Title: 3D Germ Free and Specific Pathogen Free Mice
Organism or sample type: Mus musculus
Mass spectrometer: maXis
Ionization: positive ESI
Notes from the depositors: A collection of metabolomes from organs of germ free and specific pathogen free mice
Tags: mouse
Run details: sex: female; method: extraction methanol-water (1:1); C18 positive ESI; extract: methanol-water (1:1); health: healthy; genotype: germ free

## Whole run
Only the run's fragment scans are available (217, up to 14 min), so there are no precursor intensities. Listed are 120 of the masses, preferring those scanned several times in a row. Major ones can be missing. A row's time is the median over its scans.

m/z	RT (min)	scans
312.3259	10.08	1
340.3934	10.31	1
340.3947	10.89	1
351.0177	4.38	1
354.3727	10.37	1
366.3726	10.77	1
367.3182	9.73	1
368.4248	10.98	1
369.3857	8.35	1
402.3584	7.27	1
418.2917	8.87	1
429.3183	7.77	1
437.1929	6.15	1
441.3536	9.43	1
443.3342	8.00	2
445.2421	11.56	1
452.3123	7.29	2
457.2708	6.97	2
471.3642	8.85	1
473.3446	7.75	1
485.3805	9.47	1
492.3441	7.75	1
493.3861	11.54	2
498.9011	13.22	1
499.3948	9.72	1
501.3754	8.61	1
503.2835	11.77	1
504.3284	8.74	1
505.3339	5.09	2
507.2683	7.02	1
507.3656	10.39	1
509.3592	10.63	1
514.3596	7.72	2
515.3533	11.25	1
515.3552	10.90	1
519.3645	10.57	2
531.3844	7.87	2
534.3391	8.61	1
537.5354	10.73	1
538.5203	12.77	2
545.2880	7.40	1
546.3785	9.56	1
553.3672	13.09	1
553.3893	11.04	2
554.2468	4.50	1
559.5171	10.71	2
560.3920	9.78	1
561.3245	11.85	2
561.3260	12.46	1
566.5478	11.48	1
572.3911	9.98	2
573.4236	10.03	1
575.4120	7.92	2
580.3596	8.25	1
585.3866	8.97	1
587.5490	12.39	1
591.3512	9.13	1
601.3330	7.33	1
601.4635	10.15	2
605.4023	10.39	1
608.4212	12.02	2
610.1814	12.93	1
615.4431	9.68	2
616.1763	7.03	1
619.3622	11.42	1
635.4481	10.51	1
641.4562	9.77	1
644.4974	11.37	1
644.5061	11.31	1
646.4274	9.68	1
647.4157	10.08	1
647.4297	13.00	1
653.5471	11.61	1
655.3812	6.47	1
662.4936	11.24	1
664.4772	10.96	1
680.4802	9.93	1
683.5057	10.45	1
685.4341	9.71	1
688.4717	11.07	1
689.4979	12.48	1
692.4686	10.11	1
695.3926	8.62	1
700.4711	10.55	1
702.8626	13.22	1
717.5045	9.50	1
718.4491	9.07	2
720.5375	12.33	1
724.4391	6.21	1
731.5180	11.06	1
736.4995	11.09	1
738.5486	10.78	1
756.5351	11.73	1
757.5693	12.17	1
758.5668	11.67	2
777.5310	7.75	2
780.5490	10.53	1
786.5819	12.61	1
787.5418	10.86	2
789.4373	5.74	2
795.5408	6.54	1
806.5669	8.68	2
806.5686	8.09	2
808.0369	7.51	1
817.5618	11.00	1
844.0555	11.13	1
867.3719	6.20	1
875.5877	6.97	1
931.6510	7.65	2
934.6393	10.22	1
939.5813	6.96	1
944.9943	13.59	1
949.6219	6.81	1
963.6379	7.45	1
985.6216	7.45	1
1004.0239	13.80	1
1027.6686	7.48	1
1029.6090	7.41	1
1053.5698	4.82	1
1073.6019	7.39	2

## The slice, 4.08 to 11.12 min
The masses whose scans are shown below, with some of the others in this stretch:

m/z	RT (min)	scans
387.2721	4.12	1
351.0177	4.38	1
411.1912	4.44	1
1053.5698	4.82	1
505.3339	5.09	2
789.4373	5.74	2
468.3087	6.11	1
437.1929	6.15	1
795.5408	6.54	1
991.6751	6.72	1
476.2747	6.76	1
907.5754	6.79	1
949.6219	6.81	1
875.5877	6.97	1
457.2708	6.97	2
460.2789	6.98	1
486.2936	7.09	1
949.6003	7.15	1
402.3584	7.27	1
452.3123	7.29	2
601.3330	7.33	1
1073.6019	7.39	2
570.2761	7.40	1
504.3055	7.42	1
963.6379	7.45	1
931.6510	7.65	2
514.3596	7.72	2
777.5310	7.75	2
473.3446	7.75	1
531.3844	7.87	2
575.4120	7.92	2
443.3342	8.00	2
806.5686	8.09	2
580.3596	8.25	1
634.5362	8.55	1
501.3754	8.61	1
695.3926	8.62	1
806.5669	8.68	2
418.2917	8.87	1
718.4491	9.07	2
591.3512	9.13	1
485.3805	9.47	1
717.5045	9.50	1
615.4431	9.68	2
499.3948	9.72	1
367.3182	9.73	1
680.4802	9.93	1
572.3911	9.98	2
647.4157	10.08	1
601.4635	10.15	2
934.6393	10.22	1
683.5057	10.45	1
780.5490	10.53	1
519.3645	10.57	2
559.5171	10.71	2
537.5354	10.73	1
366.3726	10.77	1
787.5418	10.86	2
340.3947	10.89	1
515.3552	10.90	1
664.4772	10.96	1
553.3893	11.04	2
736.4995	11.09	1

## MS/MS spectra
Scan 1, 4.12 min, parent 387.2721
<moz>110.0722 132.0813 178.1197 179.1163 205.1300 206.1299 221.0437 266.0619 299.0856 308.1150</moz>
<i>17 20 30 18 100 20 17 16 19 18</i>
Ion formula probably C20H36N4NaO2+. This scan alone may not settle the call.

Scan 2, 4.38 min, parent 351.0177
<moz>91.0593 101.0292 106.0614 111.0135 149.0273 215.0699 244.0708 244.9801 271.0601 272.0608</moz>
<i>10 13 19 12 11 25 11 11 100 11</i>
Ion formula probably C15H11O8S+. This scan alone may not settle the call.
Annotated peaks:
- 215.0699: C13H11O3+ (loss of C2O5S)
- 271.0601: C15H11O5+ (loss of SO3)

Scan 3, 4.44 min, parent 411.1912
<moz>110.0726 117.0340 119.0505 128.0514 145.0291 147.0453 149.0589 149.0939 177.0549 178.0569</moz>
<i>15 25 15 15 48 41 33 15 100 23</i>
Ion C23H27N2O5+, likely [M+H]+ of C23H26N2O5; structure open. Likely class: Cinnamic acids and derivatives.
Annotated peaks:
- 117.0340: C8H5O+
- 145.0291: C9H5O2+
- 149.0589: C9H9O2+
- 177.0549: C10H9O3+
Ranked candidates for C23H26N2O5 [M+H]+:
- COc1cc(C=CC(=O)NCCCCNC(=O)C=Cc2ccc(O)cc2)ccc1O 0.38
- Coumaroyl feruloylputrescine, COc1cc(C=CC(=O)N(CCCCN)C(=O)C=Cc2ccc(O)cc2)ccc1O 0.04
- something else 0.58

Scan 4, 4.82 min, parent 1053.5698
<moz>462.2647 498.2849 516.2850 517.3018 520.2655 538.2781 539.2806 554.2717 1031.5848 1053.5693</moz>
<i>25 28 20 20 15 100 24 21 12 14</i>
Ion formula probably C52H90N2NaO14S2+. Much of the strong signal is not assigned to this ion.

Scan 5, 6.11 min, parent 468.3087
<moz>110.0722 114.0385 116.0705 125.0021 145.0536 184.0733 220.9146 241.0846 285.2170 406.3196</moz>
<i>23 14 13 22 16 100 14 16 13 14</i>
Ion formula probably C22H47NO7P+. Likely class: Glycerophospholipids.
Annotated peaks:
- 116.0705: C5H10NO2+
- 184.0733: C5H15NO4P+

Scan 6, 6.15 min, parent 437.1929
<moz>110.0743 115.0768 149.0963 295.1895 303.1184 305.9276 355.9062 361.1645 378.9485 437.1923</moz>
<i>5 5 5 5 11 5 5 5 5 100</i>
Ion formula probably C24H30NaO6+. This scan alone may not settle the call.

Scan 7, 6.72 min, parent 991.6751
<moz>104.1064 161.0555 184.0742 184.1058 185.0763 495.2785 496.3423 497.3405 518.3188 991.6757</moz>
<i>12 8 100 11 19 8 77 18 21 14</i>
Ion formula C48H101N2O14P2+; adduct and structure open. This scan alone may not settle the call.
Annotated peaks:
- 104.1064: C5H14NO+
- 161.0555: C5H9N2O4+
- 184.0742: C5H15NO4P+
- 991.6757: C48H101N2O14P2+ precursor

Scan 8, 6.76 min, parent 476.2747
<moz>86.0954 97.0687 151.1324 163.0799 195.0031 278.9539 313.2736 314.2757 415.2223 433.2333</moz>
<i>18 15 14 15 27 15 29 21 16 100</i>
Tentatively the lipid LPE 16:0 (C21H44NO7P, [M+Na]+).
Annotated peaks:
- 86.0954: C5H12N+
- 195.0031: C3H9NaO6P+
- 313.2736: C19H37O3+ (loss of C2H7NNaO4P)
- 415.2223: C19H37NaO6P+ (loss of C2H7NO)
- 433.2333: C19H39NaO7P+ (loss of C2H5N)

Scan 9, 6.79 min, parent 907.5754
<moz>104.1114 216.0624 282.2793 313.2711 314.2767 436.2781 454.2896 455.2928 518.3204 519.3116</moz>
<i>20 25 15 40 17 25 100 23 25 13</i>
Comes out with scan 8, and the two masses fit one molecule, C21H44NO7P, as [M+Na]+ there and [2M+H]+ here. So this ion is probably C42H89N2O14P2+.
Annotated peaks:
- 216.0624: C5H15NO6P+
- 282.2793: C18H36NO+

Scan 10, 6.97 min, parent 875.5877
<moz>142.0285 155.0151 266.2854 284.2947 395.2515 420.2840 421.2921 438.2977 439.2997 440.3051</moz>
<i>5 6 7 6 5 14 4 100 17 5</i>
Tentatively the lipid LPE O-16:1 (C21H44NO6P, [2M+H]+). This ion alone may not settle the call.
Annotated peaks:
- 266.2854: C18H36N+
- 284.2947: C18H38NO+

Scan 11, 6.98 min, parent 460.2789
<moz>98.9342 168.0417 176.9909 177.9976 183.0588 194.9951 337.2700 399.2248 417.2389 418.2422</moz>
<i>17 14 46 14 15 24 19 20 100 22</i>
Appears at about the same time as scan 10, and the two masses fit one molecule, C21H44NO6P, as [2M+H]+ there and [M+Na]+ here. Tentatively the lipid LPE O-16:1 (C21H44NO6P, [M+Na]+).

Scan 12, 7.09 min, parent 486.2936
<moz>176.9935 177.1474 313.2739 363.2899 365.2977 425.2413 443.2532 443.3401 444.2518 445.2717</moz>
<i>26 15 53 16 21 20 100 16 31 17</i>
Tentatively the lipid LPE O-18:2 (C23H46NO6P, [M+Na]+).
Annotated peaks:
- 313.2739: C19H37O3+ (loss of C4H9NNaO3P)
- 425.2413: C21H39NaO5P+ (loss of C2H7NO)
- 443.2532: C21H41NaO6P+ (loss of C2H5N)

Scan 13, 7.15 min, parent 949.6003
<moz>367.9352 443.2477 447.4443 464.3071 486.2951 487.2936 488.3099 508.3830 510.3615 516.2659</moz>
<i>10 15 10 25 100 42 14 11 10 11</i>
Elutes with scan 12, and the two masses fit one molecule, C23H46NO6P, as [M+Na]+ there and [2M+Na]+ here. Tentatively the lipid LPE O-18:2 (C23H46NO6P, [2M+Na]+). This ion alone may not settle the call.

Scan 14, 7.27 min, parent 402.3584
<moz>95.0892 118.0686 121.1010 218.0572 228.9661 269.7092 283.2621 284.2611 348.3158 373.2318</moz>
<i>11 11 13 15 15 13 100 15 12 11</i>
Ion formula probably C23H48NO4+.

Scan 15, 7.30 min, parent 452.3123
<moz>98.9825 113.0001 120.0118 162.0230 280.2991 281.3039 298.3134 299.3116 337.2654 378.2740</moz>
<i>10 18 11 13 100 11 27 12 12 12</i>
Ion formula C22H47NO6P+; adduct and structure open.
Annotated peaks:
- 113.0001: CH6O4P+
- 280.2991: C19H38N+ (loss of C3H9O6P)

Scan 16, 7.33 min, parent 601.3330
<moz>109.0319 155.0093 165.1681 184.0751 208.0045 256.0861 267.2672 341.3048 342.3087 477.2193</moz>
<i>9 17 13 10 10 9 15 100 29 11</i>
Likely the lipid LPI 18:0 (C27H53O12P, [M+H]+). This scan alone may not settle the call.
Annotated peaks:
- 267.2672: C18H35O+
- 341.3048: C21H41O3+

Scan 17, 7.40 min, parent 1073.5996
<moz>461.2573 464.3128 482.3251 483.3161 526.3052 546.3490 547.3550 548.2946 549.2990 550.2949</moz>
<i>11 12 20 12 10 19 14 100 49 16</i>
Ion formula probably C48H96N2NaO18P2+. This scan alone may not settle the call. Much of the strong signal is not assigned to this ion.

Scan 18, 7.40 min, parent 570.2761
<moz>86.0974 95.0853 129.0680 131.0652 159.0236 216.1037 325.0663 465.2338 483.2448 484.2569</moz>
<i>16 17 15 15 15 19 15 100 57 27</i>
Small ions: 95.0853 C7H11+, 86.0974 C5H12N+. Possible markers: 86.0974 (leucine or isoleucine immonium). Formula: undetermined. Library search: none.

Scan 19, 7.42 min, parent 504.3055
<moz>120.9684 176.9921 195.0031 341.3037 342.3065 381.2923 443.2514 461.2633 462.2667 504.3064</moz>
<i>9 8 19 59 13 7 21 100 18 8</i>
Level 3: C23H48NO7P | [M+Na]+ | LPE 18:0 or isomer. The spectrum gives chain length, not branching or attachment site. Compound class: lysophosphatidylethanolamine.
Annotated peaks:
- 120.9684: C2H2O4P+
- 176.9921: C3H7NaO5P+
- 195.0031: C3H9NaO6P+
- 341.3037: C21H41O3+ (loss of C2H7NNaO4P)
- 443.2514: C21H41NaO6P+ (loss of C2H7NO)
- 461.2633: C21H43NaO7P+ (loss of C2H5N)
- 504.3064: C23H48NNaO7P+ precursor

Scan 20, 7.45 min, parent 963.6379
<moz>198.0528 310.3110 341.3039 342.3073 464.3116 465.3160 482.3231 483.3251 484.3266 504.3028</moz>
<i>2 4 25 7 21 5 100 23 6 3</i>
Elutes with scan 19, and the two masses fit one molecule, C23H48NO7P, as [M+Na]+ there and [2M+H]+ here. That would make the ion C46H97N2O14P2+.
Annotated peaks:
- 341.3039: C21H41O3+
- 464.3116: C23H47NO6P+
- 482.3231: C23H49NO7P+

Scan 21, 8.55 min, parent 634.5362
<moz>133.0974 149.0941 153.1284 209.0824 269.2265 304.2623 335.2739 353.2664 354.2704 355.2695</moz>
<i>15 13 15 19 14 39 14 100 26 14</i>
Formula candidates: C34H72N3O7+, score 0.11. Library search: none.

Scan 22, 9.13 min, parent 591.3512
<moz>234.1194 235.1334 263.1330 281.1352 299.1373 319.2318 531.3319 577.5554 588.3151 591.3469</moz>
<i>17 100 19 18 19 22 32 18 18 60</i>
Losses from the precursor: C2H4O2 to 531.3319. Formula: undetermined. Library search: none.

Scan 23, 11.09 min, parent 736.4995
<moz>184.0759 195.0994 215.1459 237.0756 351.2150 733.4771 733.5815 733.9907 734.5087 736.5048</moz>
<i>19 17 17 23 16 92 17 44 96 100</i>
Formula: undetermined. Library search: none.

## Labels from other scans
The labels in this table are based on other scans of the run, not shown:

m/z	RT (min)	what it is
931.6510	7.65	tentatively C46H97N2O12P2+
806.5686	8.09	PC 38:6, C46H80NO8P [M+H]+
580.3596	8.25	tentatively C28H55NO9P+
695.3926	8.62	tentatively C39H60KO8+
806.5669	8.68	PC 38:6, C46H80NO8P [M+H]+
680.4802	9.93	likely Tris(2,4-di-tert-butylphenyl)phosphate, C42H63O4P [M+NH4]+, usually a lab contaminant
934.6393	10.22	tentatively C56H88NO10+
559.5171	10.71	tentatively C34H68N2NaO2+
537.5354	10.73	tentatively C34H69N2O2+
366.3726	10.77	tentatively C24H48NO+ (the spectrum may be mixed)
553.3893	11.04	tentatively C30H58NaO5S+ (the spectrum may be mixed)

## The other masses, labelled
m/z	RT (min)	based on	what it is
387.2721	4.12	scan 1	tentatively C20H36N4NaO2+
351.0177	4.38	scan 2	tentatively C15H11O8S+
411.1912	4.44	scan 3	probably C23H26N2O5 [M+H]+
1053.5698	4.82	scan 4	tentatively C52H90N2NaO14S2+ (the spectrum may be mixed)
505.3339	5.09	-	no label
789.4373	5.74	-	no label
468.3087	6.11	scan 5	tentatively C22H47NO7P+
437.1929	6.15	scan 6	tentatively C24H30NaO6+
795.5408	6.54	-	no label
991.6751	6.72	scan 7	probably C48H101N2O14P2+
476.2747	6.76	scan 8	tentatively LPE 16:0, C21H44NO7P [M+Na]+
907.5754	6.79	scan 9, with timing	probably [2M+H]+ of the molecule that gives 476.2747 (tentatively LPE 16:0)
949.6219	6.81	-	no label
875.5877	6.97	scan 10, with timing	probably [2M+H]+ of the molecule that gives 460.2789 (tentatively LPE O-16:1)
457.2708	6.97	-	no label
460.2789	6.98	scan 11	tentatively LPE O-16:1, C21H44NO6P [M+Na]+
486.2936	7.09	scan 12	tentatively LPE O-18:2, C23H46NO6P [M+Na]+
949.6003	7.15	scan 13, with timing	probably [2M+Na]+ of the molecule that gives 486.2936 (tentatively LPE O-18:2)
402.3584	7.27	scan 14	tentatively C23H48NO4+
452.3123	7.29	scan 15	C22H47NO6P+
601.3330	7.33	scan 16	likely LPI 18:0, C27H53O12P [M+H]+
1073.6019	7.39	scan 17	tentatively C48H96N2NaO18P2+ (the spectrum may be mixed)
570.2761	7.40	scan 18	no label
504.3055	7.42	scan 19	tentatively LPE 18:0 or an isomer, C23H48NO7P [M+Na]+
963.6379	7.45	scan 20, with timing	probably [2M+H]+ of the molecule that gives 504.3055 (tentatively LPE 18:0 or an isomer)
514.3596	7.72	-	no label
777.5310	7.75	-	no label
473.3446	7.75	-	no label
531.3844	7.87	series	likely a PEG-type polymer or detergent, one of a series 44.026 Da apart in neutral mass
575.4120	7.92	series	likely a PEG-type polymer or detergent, one of a series 44.026 Da apart in neutral mass
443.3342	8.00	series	likely a PEG-type polymer or detergent, one of a series 44.026 Da apart in neutral mass
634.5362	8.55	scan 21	no label
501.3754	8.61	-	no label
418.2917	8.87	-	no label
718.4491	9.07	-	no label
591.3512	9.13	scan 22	no label
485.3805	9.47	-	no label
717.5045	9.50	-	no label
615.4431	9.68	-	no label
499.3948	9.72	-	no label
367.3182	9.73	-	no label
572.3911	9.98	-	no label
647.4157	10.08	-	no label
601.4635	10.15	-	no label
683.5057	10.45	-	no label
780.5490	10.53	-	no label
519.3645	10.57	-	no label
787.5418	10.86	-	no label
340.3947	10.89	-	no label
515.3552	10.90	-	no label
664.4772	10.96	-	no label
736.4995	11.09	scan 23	no label

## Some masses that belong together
- At 6.76 min, 2 masses probably come from one molecule, tentatively LPE 16:0 (C21H44NO7P): 476.2747 [M+Na]+ and 907.5754 [2M+H]+.
- At 6.98 min, 2 masses probably come from one molecule, tentatively LPE O-16:1 (C21H44NO6P): 460.2789 [M+Na]+ and 875.5877 [2M+H]+.
- At 7.09 min, 2 masses probably come from one molecule, tentatively LPE O-18:2 (C23H46NO6P): 486.2936 [M+Na]+ and 949.6003 [2M+Na]+.
- At 7.42 min, 2 masses probably come from one molecule, tentatively LPE 18:0 or an isomer (C23H48NO7P): 504.3055 [M+Na]+ and 963.6379 [2M+H]+.